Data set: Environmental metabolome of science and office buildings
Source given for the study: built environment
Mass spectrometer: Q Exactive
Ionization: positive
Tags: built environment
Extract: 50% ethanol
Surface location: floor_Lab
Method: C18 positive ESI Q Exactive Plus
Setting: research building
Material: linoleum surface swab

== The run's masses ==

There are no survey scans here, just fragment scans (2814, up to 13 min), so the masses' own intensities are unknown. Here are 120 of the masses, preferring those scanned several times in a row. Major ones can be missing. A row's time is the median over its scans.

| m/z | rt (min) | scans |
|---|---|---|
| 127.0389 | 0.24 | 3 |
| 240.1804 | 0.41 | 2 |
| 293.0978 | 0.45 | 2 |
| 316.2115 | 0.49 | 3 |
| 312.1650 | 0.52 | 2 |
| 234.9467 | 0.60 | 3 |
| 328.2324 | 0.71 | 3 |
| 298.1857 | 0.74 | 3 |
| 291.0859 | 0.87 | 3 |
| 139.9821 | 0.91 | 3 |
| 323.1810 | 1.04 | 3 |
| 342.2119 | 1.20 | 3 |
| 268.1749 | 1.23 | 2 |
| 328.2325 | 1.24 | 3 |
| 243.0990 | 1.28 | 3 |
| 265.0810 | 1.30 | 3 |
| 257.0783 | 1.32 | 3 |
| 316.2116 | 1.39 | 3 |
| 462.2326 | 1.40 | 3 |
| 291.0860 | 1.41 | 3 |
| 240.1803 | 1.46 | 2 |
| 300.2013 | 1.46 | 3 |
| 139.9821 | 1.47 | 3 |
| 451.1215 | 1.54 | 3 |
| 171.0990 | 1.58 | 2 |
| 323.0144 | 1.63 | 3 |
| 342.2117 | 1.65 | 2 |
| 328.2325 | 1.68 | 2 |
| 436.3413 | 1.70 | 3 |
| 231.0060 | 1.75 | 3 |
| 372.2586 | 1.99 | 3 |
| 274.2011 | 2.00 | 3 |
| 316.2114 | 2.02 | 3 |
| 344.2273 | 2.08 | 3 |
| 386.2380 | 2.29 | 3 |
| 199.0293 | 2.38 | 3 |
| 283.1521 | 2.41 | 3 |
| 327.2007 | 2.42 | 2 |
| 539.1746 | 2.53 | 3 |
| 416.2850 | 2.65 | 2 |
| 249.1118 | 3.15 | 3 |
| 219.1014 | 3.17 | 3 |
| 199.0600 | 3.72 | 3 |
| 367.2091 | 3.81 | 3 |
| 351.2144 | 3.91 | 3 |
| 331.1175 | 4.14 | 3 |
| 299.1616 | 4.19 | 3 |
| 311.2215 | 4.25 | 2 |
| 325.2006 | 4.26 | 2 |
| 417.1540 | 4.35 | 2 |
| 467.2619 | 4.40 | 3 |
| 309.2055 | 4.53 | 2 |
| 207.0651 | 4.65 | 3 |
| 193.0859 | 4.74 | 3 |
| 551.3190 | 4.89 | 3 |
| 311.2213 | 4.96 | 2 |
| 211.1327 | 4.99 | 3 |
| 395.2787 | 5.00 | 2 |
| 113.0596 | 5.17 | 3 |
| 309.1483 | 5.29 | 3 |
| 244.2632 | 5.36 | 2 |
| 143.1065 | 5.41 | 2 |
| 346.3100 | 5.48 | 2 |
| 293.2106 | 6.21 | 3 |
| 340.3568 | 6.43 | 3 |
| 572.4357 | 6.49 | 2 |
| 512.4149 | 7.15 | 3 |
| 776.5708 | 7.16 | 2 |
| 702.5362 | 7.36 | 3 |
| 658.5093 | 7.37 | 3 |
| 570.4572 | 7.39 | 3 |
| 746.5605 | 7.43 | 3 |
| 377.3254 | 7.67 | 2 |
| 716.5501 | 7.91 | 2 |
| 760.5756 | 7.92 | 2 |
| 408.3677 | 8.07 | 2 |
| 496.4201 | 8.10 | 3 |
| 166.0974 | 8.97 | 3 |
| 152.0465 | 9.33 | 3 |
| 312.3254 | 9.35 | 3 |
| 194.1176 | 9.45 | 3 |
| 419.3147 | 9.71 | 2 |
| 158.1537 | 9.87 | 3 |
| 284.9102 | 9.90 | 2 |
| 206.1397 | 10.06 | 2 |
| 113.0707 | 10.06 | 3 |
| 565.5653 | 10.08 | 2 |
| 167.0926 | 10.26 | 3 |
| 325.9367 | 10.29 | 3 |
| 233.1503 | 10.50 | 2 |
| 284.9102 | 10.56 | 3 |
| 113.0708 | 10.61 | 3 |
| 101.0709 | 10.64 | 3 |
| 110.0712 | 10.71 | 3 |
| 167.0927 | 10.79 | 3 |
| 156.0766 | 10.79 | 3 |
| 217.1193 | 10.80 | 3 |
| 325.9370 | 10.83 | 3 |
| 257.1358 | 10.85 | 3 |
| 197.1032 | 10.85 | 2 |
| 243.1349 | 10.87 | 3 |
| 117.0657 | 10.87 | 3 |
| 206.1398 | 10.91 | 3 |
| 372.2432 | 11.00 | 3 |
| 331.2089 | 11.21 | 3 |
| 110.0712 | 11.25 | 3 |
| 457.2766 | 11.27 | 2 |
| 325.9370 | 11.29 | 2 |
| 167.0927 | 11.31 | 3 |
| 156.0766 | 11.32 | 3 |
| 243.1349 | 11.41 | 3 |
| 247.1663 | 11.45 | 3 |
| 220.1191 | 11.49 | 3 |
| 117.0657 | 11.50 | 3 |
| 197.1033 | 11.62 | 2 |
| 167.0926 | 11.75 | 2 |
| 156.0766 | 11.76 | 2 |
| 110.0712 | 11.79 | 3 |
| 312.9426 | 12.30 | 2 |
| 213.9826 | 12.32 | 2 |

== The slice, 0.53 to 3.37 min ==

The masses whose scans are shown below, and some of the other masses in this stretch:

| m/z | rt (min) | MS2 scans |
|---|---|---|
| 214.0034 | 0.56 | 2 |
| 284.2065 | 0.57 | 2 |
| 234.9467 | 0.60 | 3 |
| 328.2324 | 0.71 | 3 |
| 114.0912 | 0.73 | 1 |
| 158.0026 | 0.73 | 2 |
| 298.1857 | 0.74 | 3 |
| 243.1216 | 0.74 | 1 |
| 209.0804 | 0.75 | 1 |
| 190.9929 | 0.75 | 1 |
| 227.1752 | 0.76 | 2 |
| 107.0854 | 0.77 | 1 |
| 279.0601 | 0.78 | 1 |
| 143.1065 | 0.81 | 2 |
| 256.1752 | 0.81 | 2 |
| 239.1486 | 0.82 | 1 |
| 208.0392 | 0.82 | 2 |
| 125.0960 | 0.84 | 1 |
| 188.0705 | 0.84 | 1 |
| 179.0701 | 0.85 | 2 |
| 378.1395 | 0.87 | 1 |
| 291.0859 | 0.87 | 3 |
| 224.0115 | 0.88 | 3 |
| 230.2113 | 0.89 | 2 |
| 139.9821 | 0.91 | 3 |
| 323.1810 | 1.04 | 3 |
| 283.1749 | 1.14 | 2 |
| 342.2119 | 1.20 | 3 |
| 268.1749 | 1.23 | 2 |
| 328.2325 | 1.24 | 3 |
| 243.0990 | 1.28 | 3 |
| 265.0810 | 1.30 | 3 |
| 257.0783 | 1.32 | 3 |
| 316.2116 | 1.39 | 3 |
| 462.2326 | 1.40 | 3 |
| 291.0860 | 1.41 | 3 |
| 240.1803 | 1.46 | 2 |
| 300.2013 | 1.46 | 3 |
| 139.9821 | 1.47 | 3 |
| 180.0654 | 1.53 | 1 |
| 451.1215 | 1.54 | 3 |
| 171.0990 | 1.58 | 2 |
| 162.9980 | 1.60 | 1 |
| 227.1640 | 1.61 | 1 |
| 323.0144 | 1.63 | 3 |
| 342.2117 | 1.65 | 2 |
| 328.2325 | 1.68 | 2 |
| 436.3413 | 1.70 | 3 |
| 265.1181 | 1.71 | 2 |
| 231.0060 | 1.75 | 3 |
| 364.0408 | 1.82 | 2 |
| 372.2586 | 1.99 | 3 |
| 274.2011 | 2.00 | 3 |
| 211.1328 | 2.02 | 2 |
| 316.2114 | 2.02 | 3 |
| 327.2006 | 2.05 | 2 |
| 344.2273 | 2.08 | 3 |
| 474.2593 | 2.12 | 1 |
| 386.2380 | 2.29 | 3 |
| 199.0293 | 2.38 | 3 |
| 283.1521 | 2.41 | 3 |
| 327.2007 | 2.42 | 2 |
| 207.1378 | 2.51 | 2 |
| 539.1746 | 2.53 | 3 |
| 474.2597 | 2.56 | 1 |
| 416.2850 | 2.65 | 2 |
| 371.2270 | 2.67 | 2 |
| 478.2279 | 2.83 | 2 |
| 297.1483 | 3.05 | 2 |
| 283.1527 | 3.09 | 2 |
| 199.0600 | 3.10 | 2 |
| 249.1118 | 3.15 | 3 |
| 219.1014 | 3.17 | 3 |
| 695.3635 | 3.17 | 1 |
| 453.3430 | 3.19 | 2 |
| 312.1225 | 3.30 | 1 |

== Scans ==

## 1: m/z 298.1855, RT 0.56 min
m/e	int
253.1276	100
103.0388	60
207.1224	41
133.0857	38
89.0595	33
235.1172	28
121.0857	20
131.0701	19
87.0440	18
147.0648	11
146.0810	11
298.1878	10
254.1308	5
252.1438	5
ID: Likely formula C12H24O7 ([M+NH4]+, ion C12H28NO7+). Estimated probability 0.97. Likely class: Carboxylic acids and derivatives.
Annotated peaks:
298.1878 precursor
253.1276 C10H21O7+
252.1438 C10H22NO6+
235.1172 C10H19O6+
207.1224 C9H19O5+
147.0648 C6H11O4+
133.0857 C6H13O3+
131.0701 C6H11O3+
121.0857 C5H13O3+
103.0388 C4H7O3+
89.0595 C4H9O2+
87.0440 C4H7O2+
Candidates for C12H24O7 [M+NH4]+, with the chance of each:
CCOC(=O)COCCOCCOCCOCCO (48%)
something else (52%)

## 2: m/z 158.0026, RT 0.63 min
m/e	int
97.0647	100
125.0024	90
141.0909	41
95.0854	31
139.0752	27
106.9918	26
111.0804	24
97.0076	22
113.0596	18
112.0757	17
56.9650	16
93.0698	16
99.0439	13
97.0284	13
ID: Fragments with one fitting formula: 97.0284 C5H5O2+.

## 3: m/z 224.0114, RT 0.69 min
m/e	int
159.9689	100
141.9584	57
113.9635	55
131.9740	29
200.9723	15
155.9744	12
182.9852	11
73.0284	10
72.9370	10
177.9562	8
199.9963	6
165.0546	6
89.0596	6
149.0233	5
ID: Likely iron adduct ion: FeC7H10N3O2+. Estimated probability 0.86.

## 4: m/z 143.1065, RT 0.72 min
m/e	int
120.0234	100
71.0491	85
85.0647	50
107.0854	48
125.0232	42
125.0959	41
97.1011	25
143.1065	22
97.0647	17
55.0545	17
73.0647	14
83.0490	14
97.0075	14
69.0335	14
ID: The ion is C8H15O2+. Estimated probability 1.00.
Annotated peaks:
143.1065 precursor
125.0959 C8H13O+
107.0854 C8H11+
97.1011 C7H13+
97.0647 C6H9O+
85.0647 C5H9O+
83.0490 C5H7O+
73.0647 C4H9O+
71.0491 C4H7O+
69.0335 C4H5O+
55.0545 C4H7+

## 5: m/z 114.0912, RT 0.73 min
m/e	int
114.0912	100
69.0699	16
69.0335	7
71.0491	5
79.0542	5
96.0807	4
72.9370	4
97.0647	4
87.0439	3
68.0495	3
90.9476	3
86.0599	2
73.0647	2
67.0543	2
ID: The ion is C6H12NO+. May be an in-source fragment. Estimated probability 1.00.
Annotated peaks:
114.0912 precursor
97.0647 C6H9O+
96.0807 C6H10N+
86.0599 C4H8NO+
79.0542 C6H7+
73.0647 C4H9O+
71.0491 C4H7O+
69.0699 C5H9+
69.0335 C4H5O+
68.0495 C4H6N+
67.0543 C5H7+

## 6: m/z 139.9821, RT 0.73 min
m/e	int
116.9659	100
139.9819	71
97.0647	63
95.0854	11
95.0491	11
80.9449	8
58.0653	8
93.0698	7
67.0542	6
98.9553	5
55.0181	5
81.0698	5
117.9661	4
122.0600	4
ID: No confident match or formula.

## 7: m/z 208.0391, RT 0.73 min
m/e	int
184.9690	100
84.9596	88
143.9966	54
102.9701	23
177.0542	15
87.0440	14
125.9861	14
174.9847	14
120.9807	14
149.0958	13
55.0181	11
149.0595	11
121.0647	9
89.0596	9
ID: Fragments with one fitting formula: 89.0596 C4H9O2+, 87.0440 C4H7O2+, 55.0181 C3H3O+.

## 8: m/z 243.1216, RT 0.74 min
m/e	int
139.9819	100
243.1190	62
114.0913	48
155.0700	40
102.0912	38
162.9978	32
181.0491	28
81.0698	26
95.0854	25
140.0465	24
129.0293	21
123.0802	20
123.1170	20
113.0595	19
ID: Mass differences fit C6H10O5 to 81.0698. Fragments with one fitting formula: 155.0700 C8H11O3+, 123.1170 C9H15+, 123.0802 C8H11O+, 114.0913 C6H12NO+, 113.0595 C6H9O2+, 102.0912 C5H12NO+, 95.0854 C7H11+, 81.0698 C6H9+.

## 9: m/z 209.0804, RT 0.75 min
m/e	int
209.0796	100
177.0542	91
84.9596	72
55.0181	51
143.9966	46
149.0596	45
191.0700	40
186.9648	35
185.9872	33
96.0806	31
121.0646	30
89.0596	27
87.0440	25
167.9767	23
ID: Likely formula C11H12O4 ([M+H]+, ion C11H13O4+). Estimated probability 0.74.
Annotated peaks:
209.0796 precursor
191.0700 C11H11O3+
177.0542 C10H9O3+
149.0596 C9H9O2+
121.0646 C8H9O+
89.0596 C4H9O2+
87.0440 C4H7O2+
55.0181 C3H3O+

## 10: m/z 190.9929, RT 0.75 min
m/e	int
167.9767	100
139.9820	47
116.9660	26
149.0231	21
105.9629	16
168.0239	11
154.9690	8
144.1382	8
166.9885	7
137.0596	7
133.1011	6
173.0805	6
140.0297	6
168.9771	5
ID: Likely inorganic or metal-containing ion. Estimated probability 0.80.

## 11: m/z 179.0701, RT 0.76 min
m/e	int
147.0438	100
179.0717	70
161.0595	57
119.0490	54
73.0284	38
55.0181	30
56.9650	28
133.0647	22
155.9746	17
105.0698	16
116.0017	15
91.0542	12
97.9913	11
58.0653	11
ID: Mass differences fit H2O to 161.0595, CH4O to 147.0438, CH2O2 to 133.0647, C2H4O2 to 119.0490. Fragments with one fitting formula: 105.0698 C8H9+, 91.0542 C7H7+, 73.0284 C3H5O2+, 58.0653 C3H8N+, 55.0181 C3H3O+.

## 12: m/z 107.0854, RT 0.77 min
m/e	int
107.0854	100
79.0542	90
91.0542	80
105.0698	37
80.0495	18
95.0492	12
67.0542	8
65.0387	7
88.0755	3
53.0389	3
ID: The ion is C8H11+. May be an in-source fragment. Estimated probability 1.00.
Annotated peaks:
107.0854 precursor
91.0542 C7H7+
79.0542 C6H7+
67.0542 C5H7+
65.0387 C5H5+

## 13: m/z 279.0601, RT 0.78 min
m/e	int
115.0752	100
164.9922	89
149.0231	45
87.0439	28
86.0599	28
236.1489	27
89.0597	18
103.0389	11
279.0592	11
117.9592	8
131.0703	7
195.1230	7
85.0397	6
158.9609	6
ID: Fragments with one fitting formula: 131.0703 C6H11O3+, 115.0752 C6H11O2+, 103.0389 C4H7O3+, 89.0597 C4H9O2+, 87.0439 C4H7O2+, 86.0599 C4H8NO+, 85.0397 C3H5N2O+. Possible markers: 89.0597 (polyethylene glycol unit).

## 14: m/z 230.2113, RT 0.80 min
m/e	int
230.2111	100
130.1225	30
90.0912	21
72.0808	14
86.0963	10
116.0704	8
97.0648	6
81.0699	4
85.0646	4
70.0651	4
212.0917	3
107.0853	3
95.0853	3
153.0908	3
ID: The ion is C13H28NO2+. Estimated probability 0.95.
Annotated peaks:
230.2111 precursor
130.1225 C7H16NO+
116.0704 C5H10NO2+
107.0853 C8H11+
97.0648 C6H9O+
95.0853 C7H11+
90.0912 C4H12NO+
86.0963 C5H12N+
85.0646 C5H9O+
81.0699 C6H9+
72.0808 C4H10N+
70.0651 C4H8N+

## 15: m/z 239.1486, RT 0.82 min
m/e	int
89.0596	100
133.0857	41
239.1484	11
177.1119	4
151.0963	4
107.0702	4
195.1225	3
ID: The ion is C10H23O6+. Estimated probability 1.00. Likely class: Organooxygen compounds. May be an in-source fragment.
Annotated peaks:
239.1484 precursor
177.1119 C8H17O4+
133.0857 C6H13O3+
89.0596 C4H9O2+

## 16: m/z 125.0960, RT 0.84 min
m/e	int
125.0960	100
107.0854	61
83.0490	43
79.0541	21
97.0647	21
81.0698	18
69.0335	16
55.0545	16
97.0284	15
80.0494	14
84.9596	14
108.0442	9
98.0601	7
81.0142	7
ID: The ion is C8H13O+. Estimated probability 1.00.
Annotated peaks:
125.0960 precursor
107.0854 C8H11+
97.0647 C6H9O+
83.0490 C5H7O+
81.0698 C6H9+
79.0541 C6H7+
69.0335 C4H5O+
55.0545 C4H7+

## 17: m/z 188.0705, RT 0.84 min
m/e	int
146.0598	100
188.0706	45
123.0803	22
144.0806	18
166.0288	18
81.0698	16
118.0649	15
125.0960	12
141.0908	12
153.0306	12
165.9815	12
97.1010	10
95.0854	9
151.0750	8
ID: The ion is C11H10NO2+. Estimated probability 1.00.
Annotated peaks:
188.0706 precursor
146.0598 C9H8NO+
144.0806 C10H10N+
118.0649 C8H8N+

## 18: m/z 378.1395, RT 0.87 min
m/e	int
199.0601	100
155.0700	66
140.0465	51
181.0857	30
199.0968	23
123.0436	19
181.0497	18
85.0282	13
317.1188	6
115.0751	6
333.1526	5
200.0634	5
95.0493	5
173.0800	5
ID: Glucosyringic acid, COc1cc(C(=O)O)cc(OC)c1OC1OC(CO)C(O)C(O)C1O or a close isomer (C15H20O10, [M+NH4]+). Estimated probability 0.94.
Annotated peaks:
199.0968 C10H15O4+
199.0601 C9H11O5+
181.0857 C10H13O3+
181.0497 C9H9O4+
173.0800 C8H13O4+
155.0700 C8H11O3+
140.0465 C7H8O3+•
123.0436 C7H7O2+
115.0751 C6H11O2+
95.0493 C6H7O+
85.0282 C4H5O2+
Candidates for C15H20O10 [M+NH4]+, with the chance of each:
Glucosyringic acid, COc1cc(C(=O)O)cc(OC)c1OC1OC(CO)C(O)C(O)C1O (35%)
Benzoic acid + 1O, 2MeO, O-Hex, COc1cc(C(=O)OC2OC(CO)C(O)C(O)C2O)cc(OC)c1O (18%)
something else (47%)

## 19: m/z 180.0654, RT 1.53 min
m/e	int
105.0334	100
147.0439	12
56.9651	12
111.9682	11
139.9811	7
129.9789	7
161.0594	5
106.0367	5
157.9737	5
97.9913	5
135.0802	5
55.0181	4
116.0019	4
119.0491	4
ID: The ion is C9H10NO3+. Estimated probability 1.00.
Annotated peaks:
119.0491 C8H7O+
105.0334 C7H5O+
55.0181 C3H3O+

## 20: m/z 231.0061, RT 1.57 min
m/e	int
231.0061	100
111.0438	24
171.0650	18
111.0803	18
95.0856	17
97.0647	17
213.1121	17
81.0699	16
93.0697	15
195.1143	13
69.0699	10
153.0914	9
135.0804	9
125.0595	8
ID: Fragments with one fitting formula: 111.0438 C6H7O2+.

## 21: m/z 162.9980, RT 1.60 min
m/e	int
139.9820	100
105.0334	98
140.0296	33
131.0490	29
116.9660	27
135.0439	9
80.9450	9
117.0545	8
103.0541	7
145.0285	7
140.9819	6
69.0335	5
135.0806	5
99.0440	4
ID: Likely inorganic or metal-containing ion. A better scan would help confirm this. Estimated probability 0.78.

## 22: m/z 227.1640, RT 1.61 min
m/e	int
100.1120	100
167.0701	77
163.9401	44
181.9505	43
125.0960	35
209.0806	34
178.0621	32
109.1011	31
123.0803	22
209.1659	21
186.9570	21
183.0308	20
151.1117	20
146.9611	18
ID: Ion formula probably C13H23O3+. A better scan would help confirm this. Much of the strong signal is not assigned to this ion.

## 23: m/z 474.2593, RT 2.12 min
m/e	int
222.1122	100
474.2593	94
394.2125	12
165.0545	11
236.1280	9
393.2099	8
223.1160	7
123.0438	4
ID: Di-dihydrocaffeoyl spermidine, O=C(CCc1ccc(O)c(O)c1)NCCCCNCCCNC(=O)CCc1ccc(O)c(O)c1 or a close isomer (C25H35N3O6, [M+H]+). Estimated probability 0.94.
Annotated peaks:
474.2593 precursor
394.2125 C23H28N3O3+
236.1280 C13H18NO3+
222.1122 C12H16NO3+
165.0545 C9H9O3+
Candidates for C25H35N3O6 [M+H]+, with the chance of each:
Di-dihydrocaffeoyl spermidine, O=C(CCc1ccc(O)c(O)c1)NCCCCNCCCNC(=O)CCc1ccc(O)c(O)c1 (39%)
NCCCCN(CCCNC(=O)CCc1ccc(O)c(O)c1)C(=O)CCc1ccc(O)c(O)c1 (6%)
NCCCNCCCCN(C(=O)CCc1ccc(O)c(O)c1)C(=O)CCc1ccc(O)c(O)c1 (3%)
NCCCN(CCCCNC(=O)CCc1ccc(O)c(O)c1)C(=O)CCc1ccc(O)c(O)c1 (3%)
something else (49%)

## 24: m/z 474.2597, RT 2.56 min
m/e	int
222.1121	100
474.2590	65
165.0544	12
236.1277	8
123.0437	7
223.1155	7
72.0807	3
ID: Di-dihydrocaffeoyl spermidine, O=C(CCc1ccc(O)c(O)c1)NCCCCNCCCNC(=O)CCc1ccc(O)c(O)c1 or a close isomer (C25H35N3O6, [M+H]+). Estimated probability 0.97.
Annotated peaks:
474.2590 precursor
236.1277 C13H18NO3+
222.1121 C12H16NO3+
165.0544 C9H9O3+
123.0437 C7H7O2+
Candidates for C25H35N3O6 [M+H]+, with the chance of each:
Di-dihydrocaffeoyl spermidine, O=C(CCc1ccc(O)c(O)c1)NCCCCNCCCNC(=O)CCc1ccc(O)c(O)c1 (41%)
NCCCCN(CCCNC(=O)CCc1ccc(O)c(O)c1)C(=O)CCc1ccc(O)c(O)c1 (6%)
NCCCNCCCCN(C(=O)CCc1ccc(O)c(O)c1)C(=O)CCc1ccc(O)c(O)c1 (3%)
NCCCN(CCCCNC(=O)CCc1ccc(O)c(O)c1)C(=O)CCc1ccc(O)c(O)c1 (3%)
something else (47%)

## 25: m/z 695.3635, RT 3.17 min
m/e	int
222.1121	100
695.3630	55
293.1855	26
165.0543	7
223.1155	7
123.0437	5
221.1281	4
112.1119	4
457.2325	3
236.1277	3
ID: Likely formula C37H50N4O9 ([M+H]+, ion C37H51N4O9+). Estimated probability 0.98. Likely class: Phenols.
Annotated peaks:
695.3630 precursor
293.1855 C16H25N2O3+
222.1121 C12H16NO3+
221.1281 C12H17N2O2+
165.0543 C9H9O3+
123.0437 C7H7O2+
Candidates for C37H50N4O9 [M+H]+, with the chance of each:
NCCCN(CCCCN(CCCNC(=O)CCc1ccc(O)c(O)c1)C(=O)CCc1ccc(O)c(O)c1)C(=O)CCc1ccc(O)c(O)c1 (19%)
O=C(CCc1ccc(O)c(O)c1)NCCCNCCCCN(CCCNC(=O)CCc1ccc(O)c(O)c1)C(=O)CCc1ccc(O)c(O)c1 (in silico) (19%)
something else (62%)

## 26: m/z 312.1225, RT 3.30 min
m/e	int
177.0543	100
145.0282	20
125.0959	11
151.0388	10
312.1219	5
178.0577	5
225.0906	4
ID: The ion is C18H18NO4+. Estimated probability 1.00.
Annotated peaks:
312.1219 precursor
177.0543 C10H9O3+
151.0388 C8H7O3+
145.0282 C9H5O2+
125.0959 C8H13O+

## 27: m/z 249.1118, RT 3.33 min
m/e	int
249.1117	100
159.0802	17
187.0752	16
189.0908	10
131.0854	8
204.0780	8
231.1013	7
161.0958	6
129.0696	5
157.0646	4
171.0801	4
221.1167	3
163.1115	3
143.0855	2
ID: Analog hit: 1-[3-hydroxy-2-(2-hydroxypropan-2-yl)-2,3-dihydro-1-benzofuran-5-yl]ethanone | CC(=O)c1ccc2c(c1)C(O)C(C(C)(C)O)O2 | [M+H-H2O]+ | delta +30.0106 | +CH2O. Ion formula C14H17O4+. The formula is firmer than the structure.
Annotated peaks:
249.1117 precursor
231.1013 C14H15O3+
204.0780 C12H12O3+•
189.0908 C12H13O2+
187.0752 C12H11O2+
171.0801 C12H11O+
163.1115 C11H15O+
161.0958 C11H13O+
159.0802 C11H11O+
157.0646 C11H9O+
131.0854 C10H11+
129.0696 C10H9+

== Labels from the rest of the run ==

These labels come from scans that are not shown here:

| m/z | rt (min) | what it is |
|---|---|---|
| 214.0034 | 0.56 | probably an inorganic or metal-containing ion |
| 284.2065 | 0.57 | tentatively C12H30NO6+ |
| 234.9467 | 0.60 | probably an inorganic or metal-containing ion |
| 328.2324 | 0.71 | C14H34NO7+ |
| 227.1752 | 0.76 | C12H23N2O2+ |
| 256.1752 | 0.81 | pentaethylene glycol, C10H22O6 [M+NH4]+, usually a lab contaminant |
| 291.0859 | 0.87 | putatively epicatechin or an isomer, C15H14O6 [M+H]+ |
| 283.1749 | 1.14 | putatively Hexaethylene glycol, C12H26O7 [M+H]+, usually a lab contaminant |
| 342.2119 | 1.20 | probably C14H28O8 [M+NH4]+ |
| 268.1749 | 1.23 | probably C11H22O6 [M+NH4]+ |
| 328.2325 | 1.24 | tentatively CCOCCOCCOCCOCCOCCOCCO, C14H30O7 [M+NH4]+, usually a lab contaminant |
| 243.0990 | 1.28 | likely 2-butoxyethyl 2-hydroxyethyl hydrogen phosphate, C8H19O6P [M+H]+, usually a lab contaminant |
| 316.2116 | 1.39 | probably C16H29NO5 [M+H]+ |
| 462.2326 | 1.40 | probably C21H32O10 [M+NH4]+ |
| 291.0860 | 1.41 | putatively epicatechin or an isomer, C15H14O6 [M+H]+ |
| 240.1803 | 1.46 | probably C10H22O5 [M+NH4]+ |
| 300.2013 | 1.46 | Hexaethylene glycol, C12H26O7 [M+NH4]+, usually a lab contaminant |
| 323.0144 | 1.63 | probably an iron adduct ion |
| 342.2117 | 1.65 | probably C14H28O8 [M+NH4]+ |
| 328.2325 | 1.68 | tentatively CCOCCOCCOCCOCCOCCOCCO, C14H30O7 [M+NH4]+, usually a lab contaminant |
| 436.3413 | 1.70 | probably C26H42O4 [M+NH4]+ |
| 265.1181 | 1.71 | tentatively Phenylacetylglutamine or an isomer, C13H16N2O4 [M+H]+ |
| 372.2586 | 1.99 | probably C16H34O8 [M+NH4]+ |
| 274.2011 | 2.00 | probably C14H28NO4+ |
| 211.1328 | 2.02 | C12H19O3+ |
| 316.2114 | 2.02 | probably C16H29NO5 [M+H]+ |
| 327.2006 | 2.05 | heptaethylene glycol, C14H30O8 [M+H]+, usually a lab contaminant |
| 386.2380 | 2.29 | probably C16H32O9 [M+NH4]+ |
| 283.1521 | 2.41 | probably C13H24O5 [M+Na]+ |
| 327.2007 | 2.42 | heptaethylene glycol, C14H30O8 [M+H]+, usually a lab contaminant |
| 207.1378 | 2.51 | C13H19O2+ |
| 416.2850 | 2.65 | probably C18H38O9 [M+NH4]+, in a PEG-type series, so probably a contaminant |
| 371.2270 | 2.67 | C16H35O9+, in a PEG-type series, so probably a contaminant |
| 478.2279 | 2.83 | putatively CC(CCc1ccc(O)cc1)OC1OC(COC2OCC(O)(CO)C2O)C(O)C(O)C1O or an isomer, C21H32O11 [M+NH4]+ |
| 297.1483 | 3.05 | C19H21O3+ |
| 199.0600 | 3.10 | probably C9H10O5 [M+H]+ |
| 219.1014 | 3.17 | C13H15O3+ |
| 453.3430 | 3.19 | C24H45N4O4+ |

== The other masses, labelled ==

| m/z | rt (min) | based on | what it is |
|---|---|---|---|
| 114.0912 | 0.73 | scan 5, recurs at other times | C6H12NO+ (perhaps background, or a peak's tail) |
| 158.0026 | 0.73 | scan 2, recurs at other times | unknown (perhaps background, or a peak's tail) |
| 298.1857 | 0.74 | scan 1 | probably C12H24O7 [M+NH4]+ |
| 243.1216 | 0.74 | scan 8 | unknown |
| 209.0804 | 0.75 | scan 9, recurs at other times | probably C11H12O4 [M+H]+ (perhaps background, or a peak's tail) |
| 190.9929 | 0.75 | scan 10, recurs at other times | probably an inorganic or metal-containing ion (perhaps background, or a peak's tail) |
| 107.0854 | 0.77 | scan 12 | C8H11+ |
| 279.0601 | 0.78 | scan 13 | unknown |
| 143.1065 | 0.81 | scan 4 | C8H15O2+ |
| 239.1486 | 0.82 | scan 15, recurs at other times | C10H23O6+ (perhaps background, or a peak's tail) |
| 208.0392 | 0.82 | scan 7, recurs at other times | unknown (perhaps background, or a peak's tail) |
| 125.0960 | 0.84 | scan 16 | C8H13O+ |
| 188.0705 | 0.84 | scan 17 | C11H10NO2+ |
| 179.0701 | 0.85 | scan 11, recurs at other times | unknown (perhaps background, or a peak's tail) |
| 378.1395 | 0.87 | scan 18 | Glucosyringic acid or an isomer, C15H20O10 [M+NH4]+ |
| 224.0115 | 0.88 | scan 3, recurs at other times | probably an iron adduct ion (perhaps background, or a peak's tail) |
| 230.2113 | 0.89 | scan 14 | C13H28NO2+ |
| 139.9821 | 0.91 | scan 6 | unknown |
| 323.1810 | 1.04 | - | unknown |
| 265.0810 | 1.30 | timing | probably [M+Na]+ of the molecule that gives 243.0990 (C8H19O6P), usually a lab contaminant |
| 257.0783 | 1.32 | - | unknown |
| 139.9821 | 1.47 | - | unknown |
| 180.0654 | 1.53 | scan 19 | C9H10NO3+ |
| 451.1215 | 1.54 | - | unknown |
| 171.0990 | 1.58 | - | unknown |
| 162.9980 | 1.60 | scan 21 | probably an inorganic or metal-containing ion |
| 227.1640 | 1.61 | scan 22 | tentatively C13H23O3+ (the spectrum may be mixed) |
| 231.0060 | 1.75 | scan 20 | unknown |
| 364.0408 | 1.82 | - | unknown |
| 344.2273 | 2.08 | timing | probably [M+NH4]+ of the molecule that gives 327.2006 (heptaethylene glycol), usually a lab contaminant |
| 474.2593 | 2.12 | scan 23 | Di-dihydrocaffeoyl spermidine or an isomer, C25H35N3O6 [M+H]+ |
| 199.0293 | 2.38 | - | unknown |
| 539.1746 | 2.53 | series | probably a PEG-type polymer or detergent, in a series 44.026 Da apart in neutral mass |
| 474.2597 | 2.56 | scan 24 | Di-dihydrocaffeoyl spermidine or an isomer, C25H35N3O6 [M+H]+ |
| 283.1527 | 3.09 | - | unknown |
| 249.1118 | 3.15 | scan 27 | C14H17O4+ |
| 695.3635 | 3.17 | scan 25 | probably C37H50N4O9 [M+H]+ |
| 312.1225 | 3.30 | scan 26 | C18H18NO4+ |

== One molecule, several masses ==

- At 1.28 min, 2 masses probably come from one molecule, likely 2-butoxyethyl 2-hydroxyethyl hydrogen phosphate (C8H19O6P), usually a lab contaminant: 243.0990 [M+H]+ and 265.0810 [M+Na]+.
- At 2.05 min, 2 masses probably come from one molecule, heptaethylene glycol (C14H30O8), usually a lab contaminant: 327.2006 [M+H]+ and 344.2273 [M+NH4]+.